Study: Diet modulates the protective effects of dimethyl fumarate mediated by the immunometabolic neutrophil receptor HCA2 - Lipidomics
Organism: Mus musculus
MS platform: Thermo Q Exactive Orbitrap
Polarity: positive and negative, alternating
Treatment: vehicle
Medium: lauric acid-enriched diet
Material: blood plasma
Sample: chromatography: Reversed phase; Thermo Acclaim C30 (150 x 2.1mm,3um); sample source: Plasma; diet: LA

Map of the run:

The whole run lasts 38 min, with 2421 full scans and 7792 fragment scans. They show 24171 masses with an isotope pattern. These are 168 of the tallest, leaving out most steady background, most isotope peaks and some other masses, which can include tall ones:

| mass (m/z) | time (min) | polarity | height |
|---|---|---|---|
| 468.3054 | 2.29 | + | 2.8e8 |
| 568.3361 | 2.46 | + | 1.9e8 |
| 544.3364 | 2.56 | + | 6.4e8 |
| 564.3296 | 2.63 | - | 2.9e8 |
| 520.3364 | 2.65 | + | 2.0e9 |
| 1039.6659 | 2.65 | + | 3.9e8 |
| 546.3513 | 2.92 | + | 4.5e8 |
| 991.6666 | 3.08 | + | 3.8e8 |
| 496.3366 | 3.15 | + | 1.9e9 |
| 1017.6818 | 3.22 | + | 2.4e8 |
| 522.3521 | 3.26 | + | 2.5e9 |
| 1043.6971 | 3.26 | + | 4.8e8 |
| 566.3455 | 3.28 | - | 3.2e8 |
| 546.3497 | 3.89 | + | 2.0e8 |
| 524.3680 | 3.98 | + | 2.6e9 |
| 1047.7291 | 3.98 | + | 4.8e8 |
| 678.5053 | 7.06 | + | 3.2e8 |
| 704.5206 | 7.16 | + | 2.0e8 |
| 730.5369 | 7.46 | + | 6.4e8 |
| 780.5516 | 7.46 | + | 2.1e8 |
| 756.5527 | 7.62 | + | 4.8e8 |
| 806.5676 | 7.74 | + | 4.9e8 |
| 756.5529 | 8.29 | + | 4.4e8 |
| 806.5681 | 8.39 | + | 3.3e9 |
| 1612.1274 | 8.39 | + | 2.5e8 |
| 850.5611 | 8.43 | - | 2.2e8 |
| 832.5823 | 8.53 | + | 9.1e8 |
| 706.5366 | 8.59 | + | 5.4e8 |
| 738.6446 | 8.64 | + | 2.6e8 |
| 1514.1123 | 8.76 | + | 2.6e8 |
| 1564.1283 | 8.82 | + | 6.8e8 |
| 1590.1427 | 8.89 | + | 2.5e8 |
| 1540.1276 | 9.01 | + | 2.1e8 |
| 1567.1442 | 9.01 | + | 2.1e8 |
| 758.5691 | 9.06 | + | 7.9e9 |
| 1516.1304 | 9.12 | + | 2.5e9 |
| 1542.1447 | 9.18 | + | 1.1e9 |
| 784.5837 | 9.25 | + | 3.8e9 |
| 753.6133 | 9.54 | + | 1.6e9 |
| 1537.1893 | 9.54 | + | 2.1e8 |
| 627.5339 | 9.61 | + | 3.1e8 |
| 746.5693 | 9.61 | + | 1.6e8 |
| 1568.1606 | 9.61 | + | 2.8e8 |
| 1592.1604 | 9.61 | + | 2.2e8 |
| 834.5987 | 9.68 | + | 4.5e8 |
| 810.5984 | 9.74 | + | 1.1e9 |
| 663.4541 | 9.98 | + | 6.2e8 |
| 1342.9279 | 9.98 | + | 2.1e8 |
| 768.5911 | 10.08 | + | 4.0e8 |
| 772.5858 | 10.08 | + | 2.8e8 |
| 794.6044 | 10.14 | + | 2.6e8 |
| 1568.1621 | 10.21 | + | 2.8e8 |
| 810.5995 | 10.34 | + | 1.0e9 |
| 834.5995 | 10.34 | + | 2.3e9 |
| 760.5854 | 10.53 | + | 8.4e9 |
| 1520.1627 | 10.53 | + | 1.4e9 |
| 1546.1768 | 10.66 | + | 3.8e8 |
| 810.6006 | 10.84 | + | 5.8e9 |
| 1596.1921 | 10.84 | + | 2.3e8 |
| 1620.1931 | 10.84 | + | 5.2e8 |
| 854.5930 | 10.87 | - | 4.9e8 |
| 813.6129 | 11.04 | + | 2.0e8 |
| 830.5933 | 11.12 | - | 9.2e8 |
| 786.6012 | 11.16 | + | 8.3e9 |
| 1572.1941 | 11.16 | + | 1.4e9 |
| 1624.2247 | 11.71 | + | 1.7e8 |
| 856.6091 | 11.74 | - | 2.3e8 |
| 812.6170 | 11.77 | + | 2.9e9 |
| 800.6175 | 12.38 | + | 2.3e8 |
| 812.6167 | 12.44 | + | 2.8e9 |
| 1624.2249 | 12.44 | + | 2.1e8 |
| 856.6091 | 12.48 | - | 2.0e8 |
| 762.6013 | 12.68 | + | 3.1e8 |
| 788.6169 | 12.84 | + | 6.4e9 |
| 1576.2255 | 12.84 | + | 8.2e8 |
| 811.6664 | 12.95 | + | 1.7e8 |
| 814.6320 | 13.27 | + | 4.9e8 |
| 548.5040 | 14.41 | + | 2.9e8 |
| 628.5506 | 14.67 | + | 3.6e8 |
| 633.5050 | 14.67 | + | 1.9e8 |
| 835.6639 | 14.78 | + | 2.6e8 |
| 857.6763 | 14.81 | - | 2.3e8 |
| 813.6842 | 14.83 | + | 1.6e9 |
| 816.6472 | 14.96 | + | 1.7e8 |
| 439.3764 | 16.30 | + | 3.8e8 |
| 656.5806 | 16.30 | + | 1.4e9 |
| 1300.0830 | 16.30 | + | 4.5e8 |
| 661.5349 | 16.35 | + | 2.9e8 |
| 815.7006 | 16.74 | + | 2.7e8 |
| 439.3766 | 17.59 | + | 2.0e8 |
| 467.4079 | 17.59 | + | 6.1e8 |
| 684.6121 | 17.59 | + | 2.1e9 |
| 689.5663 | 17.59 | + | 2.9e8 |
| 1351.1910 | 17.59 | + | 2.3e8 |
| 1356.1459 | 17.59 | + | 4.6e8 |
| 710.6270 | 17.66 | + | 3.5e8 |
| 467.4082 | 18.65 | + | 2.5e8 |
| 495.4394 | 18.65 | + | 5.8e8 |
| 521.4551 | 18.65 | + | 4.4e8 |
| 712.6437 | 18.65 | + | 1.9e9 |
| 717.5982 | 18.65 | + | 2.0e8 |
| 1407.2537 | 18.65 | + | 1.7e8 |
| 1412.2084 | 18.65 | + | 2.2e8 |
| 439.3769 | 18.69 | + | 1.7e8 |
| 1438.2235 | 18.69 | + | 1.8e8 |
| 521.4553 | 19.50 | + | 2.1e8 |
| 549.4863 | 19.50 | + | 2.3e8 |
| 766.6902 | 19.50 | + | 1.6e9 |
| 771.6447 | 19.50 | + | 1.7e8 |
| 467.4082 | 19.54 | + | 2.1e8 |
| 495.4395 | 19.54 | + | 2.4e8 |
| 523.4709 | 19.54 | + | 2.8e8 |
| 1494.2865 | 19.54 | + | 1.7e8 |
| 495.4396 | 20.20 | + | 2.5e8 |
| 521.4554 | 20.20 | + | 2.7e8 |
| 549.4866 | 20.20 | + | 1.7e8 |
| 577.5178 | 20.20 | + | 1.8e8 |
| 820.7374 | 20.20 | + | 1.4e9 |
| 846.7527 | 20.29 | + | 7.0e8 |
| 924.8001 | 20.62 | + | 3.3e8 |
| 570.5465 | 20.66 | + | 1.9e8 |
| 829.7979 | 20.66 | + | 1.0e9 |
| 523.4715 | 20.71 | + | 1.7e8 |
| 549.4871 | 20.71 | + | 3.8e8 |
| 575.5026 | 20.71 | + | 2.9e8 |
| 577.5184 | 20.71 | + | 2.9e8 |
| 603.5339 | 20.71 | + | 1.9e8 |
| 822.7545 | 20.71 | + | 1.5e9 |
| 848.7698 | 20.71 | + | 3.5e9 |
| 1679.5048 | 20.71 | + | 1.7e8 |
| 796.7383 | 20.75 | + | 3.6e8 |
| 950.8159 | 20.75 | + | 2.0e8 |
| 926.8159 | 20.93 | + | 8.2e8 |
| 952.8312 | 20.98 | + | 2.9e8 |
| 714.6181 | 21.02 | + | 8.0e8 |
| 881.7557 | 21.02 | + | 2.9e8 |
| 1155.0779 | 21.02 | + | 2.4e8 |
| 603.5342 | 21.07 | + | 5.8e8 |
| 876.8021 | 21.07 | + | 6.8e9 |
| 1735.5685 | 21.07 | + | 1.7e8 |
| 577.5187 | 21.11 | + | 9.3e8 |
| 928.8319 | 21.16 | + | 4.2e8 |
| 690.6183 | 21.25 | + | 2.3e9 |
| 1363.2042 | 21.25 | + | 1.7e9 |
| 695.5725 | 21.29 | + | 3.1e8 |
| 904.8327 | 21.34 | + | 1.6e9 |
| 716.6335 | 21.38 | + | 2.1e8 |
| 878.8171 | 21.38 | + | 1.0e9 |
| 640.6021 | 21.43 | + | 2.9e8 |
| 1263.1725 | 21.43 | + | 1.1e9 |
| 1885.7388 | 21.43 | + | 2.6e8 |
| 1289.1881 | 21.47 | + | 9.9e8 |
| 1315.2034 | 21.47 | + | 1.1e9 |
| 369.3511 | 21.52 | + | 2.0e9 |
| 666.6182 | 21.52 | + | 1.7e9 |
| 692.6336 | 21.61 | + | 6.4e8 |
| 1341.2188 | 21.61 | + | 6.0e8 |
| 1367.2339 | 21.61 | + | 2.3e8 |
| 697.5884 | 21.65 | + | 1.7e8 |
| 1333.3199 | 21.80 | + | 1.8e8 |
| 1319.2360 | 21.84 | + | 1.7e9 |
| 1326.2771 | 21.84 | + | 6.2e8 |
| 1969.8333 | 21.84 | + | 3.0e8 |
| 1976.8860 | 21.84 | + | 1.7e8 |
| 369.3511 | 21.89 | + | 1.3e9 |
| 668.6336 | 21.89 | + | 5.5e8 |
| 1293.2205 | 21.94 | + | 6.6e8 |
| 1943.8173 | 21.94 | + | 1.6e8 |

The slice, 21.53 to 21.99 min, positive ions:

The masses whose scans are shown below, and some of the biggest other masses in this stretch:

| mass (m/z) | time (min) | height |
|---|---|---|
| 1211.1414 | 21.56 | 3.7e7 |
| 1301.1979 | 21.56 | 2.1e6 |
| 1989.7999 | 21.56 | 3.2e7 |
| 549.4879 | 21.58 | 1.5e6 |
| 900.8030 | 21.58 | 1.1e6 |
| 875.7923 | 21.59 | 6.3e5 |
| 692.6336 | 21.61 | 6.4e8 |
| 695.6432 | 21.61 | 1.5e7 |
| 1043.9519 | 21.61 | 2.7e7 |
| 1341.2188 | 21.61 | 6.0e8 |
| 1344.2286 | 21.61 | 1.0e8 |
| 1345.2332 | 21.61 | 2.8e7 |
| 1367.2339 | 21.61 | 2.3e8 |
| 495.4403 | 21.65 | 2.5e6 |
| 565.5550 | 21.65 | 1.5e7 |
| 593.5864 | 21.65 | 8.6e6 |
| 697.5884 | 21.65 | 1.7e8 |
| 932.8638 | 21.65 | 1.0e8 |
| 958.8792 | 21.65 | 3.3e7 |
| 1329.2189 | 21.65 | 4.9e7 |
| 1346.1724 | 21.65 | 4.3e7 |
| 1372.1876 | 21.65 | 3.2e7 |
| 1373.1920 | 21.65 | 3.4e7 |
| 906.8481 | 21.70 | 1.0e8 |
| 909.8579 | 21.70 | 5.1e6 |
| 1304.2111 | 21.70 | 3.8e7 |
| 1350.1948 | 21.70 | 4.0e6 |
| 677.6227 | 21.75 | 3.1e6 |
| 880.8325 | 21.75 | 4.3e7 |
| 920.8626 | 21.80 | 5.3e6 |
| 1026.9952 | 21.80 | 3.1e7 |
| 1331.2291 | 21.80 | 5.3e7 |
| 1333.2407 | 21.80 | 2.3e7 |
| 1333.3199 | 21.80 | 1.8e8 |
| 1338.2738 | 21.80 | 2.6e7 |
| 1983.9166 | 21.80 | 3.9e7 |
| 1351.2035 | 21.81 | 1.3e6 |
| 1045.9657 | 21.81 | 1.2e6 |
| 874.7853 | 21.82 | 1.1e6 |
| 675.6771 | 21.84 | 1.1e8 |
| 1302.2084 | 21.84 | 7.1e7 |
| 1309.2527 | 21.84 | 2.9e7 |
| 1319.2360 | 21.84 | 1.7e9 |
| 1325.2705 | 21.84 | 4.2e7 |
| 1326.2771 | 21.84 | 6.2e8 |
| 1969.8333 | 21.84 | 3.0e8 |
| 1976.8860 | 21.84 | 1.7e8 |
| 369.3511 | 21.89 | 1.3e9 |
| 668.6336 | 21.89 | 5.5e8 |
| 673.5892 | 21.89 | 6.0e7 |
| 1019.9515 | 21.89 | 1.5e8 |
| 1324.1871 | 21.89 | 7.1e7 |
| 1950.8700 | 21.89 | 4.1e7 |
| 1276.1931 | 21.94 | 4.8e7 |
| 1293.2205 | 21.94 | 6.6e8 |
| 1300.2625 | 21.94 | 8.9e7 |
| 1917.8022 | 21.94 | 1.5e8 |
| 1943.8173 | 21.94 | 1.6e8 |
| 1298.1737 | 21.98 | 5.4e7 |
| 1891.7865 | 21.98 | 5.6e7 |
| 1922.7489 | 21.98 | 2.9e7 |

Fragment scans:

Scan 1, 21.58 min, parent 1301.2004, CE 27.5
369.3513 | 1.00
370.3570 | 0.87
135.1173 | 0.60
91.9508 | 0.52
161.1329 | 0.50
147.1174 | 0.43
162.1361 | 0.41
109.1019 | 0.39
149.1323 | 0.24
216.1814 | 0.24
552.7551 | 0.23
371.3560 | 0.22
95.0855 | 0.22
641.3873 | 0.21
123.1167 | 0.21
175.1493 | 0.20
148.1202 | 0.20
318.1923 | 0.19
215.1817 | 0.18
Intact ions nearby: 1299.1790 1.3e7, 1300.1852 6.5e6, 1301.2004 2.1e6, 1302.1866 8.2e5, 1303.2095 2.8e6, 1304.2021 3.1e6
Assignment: Low-mass fragments fit 161.1329 C12H17+, 147.1174 C11H15+, 135.1173 C10H15+, 109.1019 C8H13+.

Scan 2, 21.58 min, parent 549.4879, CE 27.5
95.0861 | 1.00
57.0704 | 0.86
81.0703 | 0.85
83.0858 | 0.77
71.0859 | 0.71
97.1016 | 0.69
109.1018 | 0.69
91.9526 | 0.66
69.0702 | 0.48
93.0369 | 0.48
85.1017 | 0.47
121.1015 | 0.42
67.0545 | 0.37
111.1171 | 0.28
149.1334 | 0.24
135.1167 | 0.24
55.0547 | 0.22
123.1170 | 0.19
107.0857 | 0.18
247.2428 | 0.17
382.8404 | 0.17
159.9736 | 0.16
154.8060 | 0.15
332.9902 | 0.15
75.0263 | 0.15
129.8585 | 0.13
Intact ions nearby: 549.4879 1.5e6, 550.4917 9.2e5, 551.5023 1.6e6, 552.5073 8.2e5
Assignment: Tentative formulas, best first: C35H65O4+ 0.65. If C35H65O4+: fragment formulas: 247.2428 C18H31+, 149.1334 C11H17+, 135.1167 C10H15+, 123.1170 C9H15+, 121.1015 C9H13+, 111.1171 C8H15+, 109.1018 C8H13+, 107.0857 C8H11+, 97.1016 C7H13+, 95.0861 C7H11+, 85.1017 C6H13+, 83.0858 C6H11+, 81.0703 C6H9+, 71.0859 C5H11+, 69.0702 C5H9+, 67.0545 C5H7+, 57.0704 C4H9+, 55.0547 C4H7+.

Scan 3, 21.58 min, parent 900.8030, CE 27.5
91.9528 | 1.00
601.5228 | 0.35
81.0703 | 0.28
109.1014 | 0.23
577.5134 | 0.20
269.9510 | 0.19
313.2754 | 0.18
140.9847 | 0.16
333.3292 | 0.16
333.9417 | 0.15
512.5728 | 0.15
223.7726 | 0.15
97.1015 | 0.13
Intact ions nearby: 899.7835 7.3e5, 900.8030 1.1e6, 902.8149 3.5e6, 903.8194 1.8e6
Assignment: Ion formula probably C57H106NO6+. Some main peaks are unassigned, so the spectrum may be mixed.

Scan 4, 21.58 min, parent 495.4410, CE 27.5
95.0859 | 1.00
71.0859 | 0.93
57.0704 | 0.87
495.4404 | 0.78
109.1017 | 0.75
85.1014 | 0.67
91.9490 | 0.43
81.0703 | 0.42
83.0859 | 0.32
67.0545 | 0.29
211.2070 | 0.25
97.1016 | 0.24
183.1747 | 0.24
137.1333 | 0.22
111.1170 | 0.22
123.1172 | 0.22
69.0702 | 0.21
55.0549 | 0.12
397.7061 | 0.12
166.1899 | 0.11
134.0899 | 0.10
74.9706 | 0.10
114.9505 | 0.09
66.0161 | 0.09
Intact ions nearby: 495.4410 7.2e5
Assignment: Ion formula probably C31H59O4+.
Assigned peaks: 495.4404 C31H59O4+ precursor; 211.2070 C14H27O+; 183.1747 C12H23O+; 137.1333 C10H17+; 123.1172 C9H15+; 111.1170 C8H15+; 109.1017 C8H13+; 97.1016 C7H13+; 95.0859 C7H11+; 85.1014 C6H13+; 83.0859 C6H11+; 81.0703 C6H9+; 71.0859 C5H11+; 69.0702 C5H9+; 67.0545 C5H7+; 57.0704 C4H9+; 55.0549 C4H7+

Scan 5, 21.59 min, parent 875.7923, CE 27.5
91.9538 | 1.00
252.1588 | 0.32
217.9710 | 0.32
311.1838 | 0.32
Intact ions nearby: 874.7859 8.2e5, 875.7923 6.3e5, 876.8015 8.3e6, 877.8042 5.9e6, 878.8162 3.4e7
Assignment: Ion formula probably C55H104NO6+. The selected precursor is its M+1 isotope peak.

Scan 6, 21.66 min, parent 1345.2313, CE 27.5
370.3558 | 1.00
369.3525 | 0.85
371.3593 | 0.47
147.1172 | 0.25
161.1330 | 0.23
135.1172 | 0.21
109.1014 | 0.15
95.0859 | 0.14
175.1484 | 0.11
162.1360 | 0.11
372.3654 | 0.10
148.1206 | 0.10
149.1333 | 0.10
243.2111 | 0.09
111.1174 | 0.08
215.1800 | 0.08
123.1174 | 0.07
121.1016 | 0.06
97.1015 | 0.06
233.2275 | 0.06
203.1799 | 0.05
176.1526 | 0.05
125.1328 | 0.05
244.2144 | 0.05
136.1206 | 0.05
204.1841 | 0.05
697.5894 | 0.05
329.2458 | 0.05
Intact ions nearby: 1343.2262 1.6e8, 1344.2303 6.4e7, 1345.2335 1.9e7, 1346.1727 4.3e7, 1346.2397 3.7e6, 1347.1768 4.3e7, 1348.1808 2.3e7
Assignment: Low-mass fragments fit 161.1330 C12H17+, 149.1333 C11H17+, 147.1172 C11H15+, 135.1172 C10H15+, 125.1328 C9H17+, 123.1174 C9H15+, 121.1016 C9H13+, 111.1174 C8H15+, 109.1014 C8H13+, 97.1015 C7H13+, 95.0859 C7H11+.

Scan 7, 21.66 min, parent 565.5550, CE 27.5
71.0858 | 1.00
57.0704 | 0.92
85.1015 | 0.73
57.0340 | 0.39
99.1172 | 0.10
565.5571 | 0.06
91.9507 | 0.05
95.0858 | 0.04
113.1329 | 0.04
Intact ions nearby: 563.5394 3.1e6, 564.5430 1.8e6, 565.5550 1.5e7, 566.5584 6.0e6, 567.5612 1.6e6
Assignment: Tentative formulas, best first: C37H73O3+ 0.70. If right, neutral C37H72O3, [M+H]+. If C37H73O3+: assigned product ions: 113.1329 C8H17+, 99.1172 C7H15+, 95.0858 C7H11+, 85.1015 C6H13+, 71.0858 C5H11+, 57.0704 C4H9+, 57.0340 C3H5O+.

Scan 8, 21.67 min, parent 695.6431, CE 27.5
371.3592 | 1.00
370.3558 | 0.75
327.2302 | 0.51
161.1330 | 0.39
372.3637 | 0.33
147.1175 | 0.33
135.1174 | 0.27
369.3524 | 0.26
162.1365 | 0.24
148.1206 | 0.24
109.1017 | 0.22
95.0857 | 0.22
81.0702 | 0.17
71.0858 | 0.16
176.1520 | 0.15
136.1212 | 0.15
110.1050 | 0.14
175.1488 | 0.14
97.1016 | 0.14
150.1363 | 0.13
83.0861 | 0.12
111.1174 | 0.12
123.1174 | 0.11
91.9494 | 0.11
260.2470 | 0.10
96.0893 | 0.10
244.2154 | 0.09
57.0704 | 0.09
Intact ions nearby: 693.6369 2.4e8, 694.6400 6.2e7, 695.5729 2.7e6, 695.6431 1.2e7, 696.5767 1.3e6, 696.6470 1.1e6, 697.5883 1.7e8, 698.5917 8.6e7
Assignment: Tentative formulas, best first: C46H83N2O2+ 0.64. If C46H83N2O2+: fragments: 369.3524 C27H45+, 327.2302 C22H31O2+, 175.1488 C13H19+, 161.1330 C12H17+, 147.1175 C11H15+, 135.1174 C10H15+, 123.1174 C9H15+, 111.1174 C8H15+, 109.1017 C8H13+, 97.1016 C7H13+, 95.0857 C7H11+, 83.0861 C6H11+, 81.0702 C6H9+, 71.0858 C5H11+, 57.0704 C4H9+.

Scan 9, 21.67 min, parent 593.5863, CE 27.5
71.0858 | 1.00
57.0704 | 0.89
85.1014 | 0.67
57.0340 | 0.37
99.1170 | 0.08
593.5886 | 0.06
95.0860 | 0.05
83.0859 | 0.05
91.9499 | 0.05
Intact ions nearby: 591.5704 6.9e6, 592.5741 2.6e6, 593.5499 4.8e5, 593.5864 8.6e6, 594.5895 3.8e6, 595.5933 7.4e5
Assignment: Tentative formulas, best first: C39H77O3+ 0.82. If right, neutral C39H76O3, [M+H]+. If C39H77O3+: assigned ions: 99.1170 C7H15+, 95.0860 C7H11+, 85.1014 C6H13+, 83.0859 C6H11+, 71.0858 C5H11+, 57.0704 C4H9+, 57.0340 C3H5O+.

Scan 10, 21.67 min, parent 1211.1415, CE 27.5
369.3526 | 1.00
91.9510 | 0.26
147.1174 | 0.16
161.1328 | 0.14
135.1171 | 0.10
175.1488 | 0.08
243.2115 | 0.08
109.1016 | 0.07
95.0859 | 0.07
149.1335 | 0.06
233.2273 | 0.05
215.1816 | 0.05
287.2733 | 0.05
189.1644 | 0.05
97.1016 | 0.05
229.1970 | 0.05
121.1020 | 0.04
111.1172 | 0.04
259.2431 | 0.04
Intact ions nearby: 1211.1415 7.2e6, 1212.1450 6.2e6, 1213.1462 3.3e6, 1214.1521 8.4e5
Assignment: Low-mass fragments fit 149.1335 C11H17+, 147.1174 C11H15+, 135.1171 C10H15+, 109.1016 C8H13+, 95.0859 C7H11+.

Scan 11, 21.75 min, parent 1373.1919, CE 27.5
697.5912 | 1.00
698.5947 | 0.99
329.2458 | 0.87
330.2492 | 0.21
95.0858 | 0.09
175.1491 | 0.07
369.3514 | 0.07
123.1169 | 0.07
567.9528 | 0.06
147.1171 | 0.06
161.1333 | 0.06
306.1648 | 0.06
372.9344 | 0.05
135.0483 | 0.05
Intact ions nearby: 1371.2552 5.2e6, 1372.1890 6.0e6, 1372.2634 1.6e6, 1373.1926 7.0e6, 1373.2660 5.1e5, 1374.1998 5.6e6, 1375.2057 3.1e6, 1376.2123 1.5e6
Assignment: Low-mass fragments fit 161.1333 C12H17+, 95.0858 C7H11+.

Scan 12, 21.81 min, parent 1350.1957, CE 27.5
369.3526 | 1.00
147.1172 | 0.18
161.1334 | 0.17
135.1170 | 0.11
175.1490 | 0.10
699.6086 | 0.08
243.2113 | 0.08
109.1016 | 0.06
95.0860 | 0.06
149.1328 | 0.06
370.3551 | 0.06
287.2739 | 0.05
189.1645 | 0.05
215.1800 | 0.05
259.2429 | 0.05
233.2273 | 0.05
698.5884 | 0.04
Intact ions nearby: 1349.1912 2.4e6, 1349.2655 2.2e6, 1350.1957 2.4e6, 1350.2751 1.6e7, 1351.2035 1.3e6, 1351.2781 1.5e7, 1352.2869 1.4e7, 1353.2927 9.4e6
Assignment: Likely the lipid CE 20:3 (C47H78O2, [2M+H]+). This ion alone may not settle the call. Confidence 0.81. The spectrum may be mixed.
Assigned peaks: 369.3526 C27H45+; 287.2739 C21H35+; 259.2429 C19H31+; 243.2113 C18H27+; 233.2273 C17H29+; 215.1800 C16H23+; 189.1645 C14H21+; 175.1490 C13H19+; 161.1334 C12H17+; 149.1328 C11H17+; 147.1172 C11H15+; 135.1170 C10H15+; 109.1016 C8H13+; 95.0860 C7H11+

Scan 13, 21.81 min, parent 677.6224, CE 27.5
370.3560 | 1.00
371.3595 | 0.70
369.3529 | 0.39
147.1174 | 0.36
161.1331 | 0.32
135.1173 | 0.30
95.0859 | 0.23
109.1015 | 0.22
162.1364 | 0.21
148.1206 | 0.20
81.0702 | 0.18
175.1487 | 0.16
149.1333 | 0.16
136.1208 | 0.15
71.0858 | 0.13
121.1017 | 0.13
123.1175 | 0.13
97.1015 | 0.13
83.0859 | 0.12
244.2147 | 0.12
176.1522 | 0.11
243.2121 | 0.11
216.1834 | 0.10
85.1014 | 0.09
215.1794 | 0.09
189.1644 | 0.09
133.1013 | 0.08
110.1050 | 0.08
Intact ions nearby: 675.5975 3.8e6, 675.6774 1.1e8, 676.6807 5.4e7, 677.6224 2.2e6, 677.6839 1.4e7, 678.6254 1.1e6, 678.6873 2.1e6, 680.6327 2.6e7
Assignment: Ion formula probably C47H81O2+. Confidence 0.69. The spectrum may be mixed.
Assigned peaks: 369.3529 C27H45+; 243.2121 C18H27+; 215.1794 C16H23+; 189.1644 C14H21+; 175.1487 C13H19+; 161.1331 C12H17+; 149.1333 C11H17+; 147.1174 C11H15+; 135.1173 C10H15+; 133.1013 C10H13+; 123.1175 C9H15+; 121.1017 C9H13+; 109.1015 C8H13+; 97.1015 C7H13+; 95.0859 C7H11+; 85.1014 C6H13+; 83.0859 C6H11+; 81.0702 C6H9+; 71.0858 C5H11+

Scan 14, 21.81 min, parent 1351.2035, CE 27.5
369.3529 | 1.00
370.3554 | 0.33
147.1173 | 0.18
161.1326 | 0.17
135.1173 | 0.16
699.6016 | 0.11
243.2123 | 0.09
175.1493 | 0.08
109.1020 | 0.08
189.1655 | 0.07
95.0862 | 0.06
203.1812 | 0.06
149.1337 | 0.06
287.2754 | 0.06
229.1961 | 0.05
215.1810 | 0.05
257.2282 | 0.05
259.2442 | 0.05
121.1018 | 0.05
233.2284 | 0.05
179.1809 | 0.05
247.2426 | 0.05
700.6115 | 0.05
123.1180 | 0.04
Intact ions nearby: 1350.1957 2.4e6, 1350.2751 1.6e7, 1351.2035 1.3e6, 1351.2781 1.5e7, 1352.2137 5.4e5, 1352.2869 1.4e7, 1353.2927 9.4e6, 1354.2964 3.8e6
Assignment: Low-mass fragments fit 149.1337 C11H17+, 147.1173 C11H15+, 135.1173 C10H15+, 109.1020 C8H13+, 95.0862 C7H11+. The spectrum may be mixed.

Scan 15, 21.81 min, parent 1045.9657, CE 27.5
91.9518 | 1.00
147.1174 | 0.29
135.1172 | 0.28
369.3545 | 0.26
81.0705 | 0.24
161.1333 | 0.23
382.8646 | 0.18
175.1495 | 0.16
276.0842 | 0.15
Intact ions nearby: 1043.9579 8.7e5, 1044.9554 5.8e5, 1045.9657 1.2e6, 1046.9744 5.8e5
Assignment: Low-mass fragments fit 161.1333 C12H17+, 147.1174 C11H15+, 135.1172 C10H15+, 81.0705 C6H9+.

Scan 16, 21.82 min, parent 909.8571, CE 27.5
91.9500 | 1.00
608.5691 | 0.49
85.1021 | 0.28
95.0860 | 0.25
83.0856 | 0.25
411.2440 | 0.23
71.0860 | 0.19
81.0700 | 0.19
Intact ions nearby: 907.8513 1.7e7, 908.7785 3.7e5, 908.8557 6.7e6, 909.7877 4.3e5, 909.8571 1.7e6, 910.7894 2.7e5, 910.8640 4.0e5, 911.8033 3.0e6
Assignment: Ion formula probably C56H113N2O6+. This ion alone may not settle the call.

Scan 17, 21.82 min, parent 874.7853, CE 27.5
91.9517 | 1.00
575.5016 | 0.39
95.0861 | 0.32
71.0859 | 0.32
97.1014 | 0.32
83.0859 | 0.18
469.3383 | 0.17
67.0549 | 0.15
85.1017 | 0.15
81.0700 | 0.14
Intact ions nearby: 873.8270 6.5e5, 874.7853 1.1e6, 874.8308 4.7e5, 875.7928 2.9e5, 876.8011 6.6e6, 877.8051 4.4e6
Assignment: Ion formula probably C55H104NO6+. Confidence 0.72.
Assigned peaks: 575.5016 C37H67O4+; 97.1014 C7H13+; 95.0861 C7H11+; 85.1017 C6H13+; 83.0859 C6H11+; 81.0700 C6H9+; 71.0859 C5H11+; 67.0549 C5H7+

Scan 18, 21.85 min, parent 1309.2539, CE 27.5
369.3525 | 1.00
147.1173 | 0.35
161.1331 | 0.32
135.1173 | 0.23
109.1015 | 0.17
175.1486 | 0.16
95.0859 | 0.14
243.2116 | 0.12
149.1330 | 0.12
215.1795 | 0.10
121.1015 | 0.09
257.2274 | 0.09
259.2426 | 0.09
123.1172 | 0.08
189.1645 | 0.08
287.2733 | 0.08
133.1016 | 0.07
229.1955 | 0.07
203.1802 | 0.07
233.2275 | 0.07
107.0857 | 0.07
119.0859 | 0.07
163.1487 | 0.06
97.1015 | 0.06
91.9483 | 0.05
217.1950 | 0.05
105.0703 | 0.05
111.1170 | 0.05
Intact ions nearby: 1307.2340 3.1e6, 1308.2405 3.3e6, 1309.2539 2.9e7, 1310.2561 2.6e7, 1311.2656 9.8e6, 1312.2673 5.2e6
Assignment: Low-mass fragments fit 163.1487 C12H19+, 161.1331 C12H17+, 149.1330 C11H17+, 147.1173 C11H15+, 135.1173 C10H15+, 133.1016 C10H13+, 123.1172 C9H15+, 121.1015 C9H13+, 119.0859 C9H11+, 109.1015 C8H13+, 105.0703 C8H9+, 97.1015 C7H13+, 95.0859 C7H11+.

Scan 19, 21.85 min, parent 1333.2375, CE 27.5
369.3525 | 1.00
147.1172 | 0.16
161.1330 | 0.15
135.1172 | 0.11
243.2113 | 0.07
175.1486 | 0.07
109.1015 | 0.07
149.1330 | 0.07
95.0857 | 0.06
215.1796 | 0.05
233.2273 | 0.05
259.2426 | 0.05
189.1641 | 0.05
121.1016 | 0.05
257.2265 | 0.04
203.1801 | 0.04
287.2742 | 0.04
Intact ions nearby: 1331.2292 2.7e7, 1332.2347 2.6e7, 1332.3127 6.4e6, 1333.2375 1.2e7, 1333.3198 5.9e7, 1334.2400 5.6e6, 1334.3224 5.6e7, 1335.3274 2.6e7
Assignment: Low-mass fragments fit 161.1330 C12H17+, 149.1330 C11H17+, 147.1172 C11H15+, 135.1172 C10H15+, 109.1015 C8H13+, 95.0857 C7H11+. The spectrum may be mixed.

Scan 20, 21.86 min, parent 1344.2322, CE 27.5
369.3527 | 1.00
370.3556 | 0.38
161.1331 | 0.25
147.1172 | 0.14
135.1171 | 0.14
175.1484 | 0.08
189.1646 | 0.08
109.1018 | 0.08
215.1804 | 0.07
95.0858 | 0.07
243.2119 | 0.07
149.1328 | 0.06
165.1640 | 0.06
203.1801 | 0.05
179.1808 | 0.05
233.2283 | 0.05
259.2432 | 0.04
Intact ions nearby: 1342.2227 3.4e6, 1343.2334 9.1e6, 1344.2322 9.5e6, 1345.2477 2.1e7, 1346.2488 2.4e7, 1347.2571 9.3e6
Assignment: Low-mass fragments fit 161.1331 C12H17+, 147.1172 C11H15+, 135.1171 C10H15+, 109.1018 C8H13+, 95.0858 C7H11+.

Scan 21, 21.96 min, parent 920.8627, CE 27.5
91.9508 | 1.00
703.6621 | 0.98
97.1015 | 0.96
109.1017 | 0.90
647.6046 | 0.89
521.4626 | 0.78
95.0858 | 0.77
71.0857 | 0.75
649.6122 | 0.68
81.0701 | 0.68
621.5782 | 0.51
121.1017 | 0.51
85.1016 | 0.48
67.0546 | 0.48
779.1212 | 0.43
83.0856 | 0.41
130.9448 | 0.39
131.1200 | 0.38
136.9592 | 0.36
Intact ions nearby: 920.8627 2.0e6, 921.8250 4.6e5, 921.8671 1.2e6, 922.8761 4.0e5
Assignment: Lipid: TG 55:1 (C58H110O6, [M+NH4]+). Sum composition; the individual chains are not resolved.
Assigned peaks: 703.6621 C46H87O4+; 649.6122 C42H81O4+; 647.6046 C42H79O4+; 621.5782 C40H77O4+; 521.4626 C33H61O4+; 121.1017 C9H13+; 109.1017 C8H13+; 97.1015 C7H13+; 95.0858 C7H11+; 85.1016 C6H13+; 83.0856 C6H11+; 81.0701 C6H9+; 71.0857 C5H11+; 67.0546 C5H7+

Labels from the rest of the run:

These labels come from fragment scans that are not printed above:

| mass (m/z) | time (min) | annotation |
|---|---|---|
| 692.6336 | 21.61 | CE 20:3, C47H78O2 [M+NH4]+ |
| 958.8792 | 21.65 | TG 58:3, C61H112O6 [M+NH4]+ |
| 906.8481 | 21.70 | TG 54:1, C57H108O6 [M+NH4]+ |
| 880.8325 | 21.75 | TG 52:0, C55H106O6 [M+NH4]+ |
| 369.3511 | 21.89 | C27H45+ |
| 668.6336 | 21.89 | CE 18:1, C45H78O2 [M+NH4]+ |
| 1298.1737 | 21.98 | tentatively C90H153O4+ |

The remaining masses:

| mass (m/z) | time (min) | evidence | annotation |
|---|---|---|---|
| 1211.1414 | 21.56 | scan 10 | no label |
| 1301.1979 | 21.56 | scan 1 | no label |
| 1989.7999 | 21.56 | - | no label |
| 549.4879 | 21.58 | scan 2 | no label |
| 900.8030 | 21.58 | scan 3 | tentatively C57H106NO6+ (the spectrum may be mixed) |
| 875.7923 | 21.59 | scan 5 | perhaps an isotope peak of C55H104NO6+ |
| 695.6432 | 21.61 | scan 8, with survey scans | probably an isotope peak of 692.6336 |
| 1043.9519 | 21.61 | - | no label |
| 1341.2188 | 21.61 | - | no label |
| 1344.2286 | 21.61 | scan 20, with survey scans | probably an isotope peak of 1341.2188 |
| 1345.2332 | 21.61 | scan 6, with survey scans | probably an isotope peak of 1341.2188 |
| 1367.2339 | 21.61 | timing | probably [2M+NH4]+ of the molecule that gives 692.6336 (CE 20:3) |
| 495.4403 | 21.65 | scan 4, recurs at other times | tentatively C31H59O4+ (perhaps background, or a peak's tail) |
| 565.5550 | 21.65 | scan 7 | no label |
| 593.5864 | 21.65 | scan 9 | no label |
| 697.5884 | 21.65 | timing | probably [M+Na]+ of the molecule that gives 692.6336 (CE 20:3) |
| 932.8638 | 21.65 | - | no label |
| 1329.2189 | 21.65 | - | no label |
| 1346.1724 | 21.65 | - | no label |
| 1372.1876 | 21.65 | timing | probably [2M+Na]+ of the molecule that gives 692.6336 (CE 20:3) |
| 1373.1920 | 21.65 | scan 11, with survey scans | probably an isotope peak of 1372.1876 |
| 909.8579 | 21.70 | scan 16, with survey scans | probably an isotope peak of 906.8481, and not the ion that its scan alone suggests |
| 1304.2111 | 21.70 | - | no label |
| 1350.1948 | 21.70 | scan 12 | likely CE 20:3, C47H78O2 [2M+H]+ (the spectrum may be mixed) |
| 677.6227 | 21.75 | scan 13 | tentatively C47H81O2+ (the spectrum may be mixed) |
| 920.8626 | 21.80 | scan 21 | TG 55:1, C58H110O6 [M+NH4]+ |
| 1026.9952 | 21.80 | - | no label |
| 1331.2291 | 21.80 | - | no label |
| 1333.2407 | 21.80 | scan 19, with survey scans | probably an isotope peak of 1331.2291 |
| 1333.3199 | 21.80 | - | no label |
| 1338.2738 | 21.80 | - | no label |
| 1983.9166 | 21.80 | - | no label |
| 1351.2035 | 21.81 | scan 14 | no label |
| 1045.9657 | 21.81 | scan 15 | no label |
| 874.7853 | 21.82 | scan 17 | tentatively C55H104NO6+ |
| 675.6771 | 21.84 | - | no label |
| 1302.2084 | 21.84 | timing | probably [2M+H]+ of the molecule that gives 668.6336 (CE 18:1) |
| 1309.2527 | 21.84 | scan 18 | no label |
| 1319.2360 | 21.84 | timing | probably [2M+NH4]+ of the molecule that gives 668.6336 (CE 18:1) |
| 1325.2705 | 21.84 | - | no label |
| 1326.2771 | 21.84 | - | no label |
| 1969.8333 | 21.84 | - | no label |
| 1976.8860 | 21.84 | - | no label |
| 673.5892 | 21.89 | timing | probably [M+Na]+ of the molecule that gives 668.6336 (CE 18:1) |
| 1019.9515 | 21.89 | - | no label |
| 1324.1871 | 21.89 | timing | probably [2M+Na]+ of the molecule that gives 668.6336 (CE 18:1) |
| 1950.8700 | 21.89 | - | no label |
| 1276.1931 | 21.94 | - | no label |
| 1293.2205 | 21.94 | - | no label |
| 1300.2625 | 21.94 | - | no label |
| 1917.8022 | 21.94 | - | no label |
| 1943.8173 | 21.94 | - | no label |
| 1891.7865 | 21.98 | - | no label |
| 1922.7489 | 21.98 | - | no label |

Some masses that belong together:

- At 21.61 min, 4 masses probably come from one molecule, CE 20:3 (C47H78O2): 692.6336 [M+NH4]+, 697.5884 [M+Na]+, 1372.1876 [2M+Na]+ and 1367.2339 [2M+NH4]+.
- At 21.89 min, 5 masses probably come from one molecule, CE 18:1 (C45H78O2): 668.6336 [M+NH4]+, 673.5892 [M+Na]+, 1302.2084 [2M+H]+, 1324.1871 [2M+Na]+ and 1319.2360 [2M+NH4]+.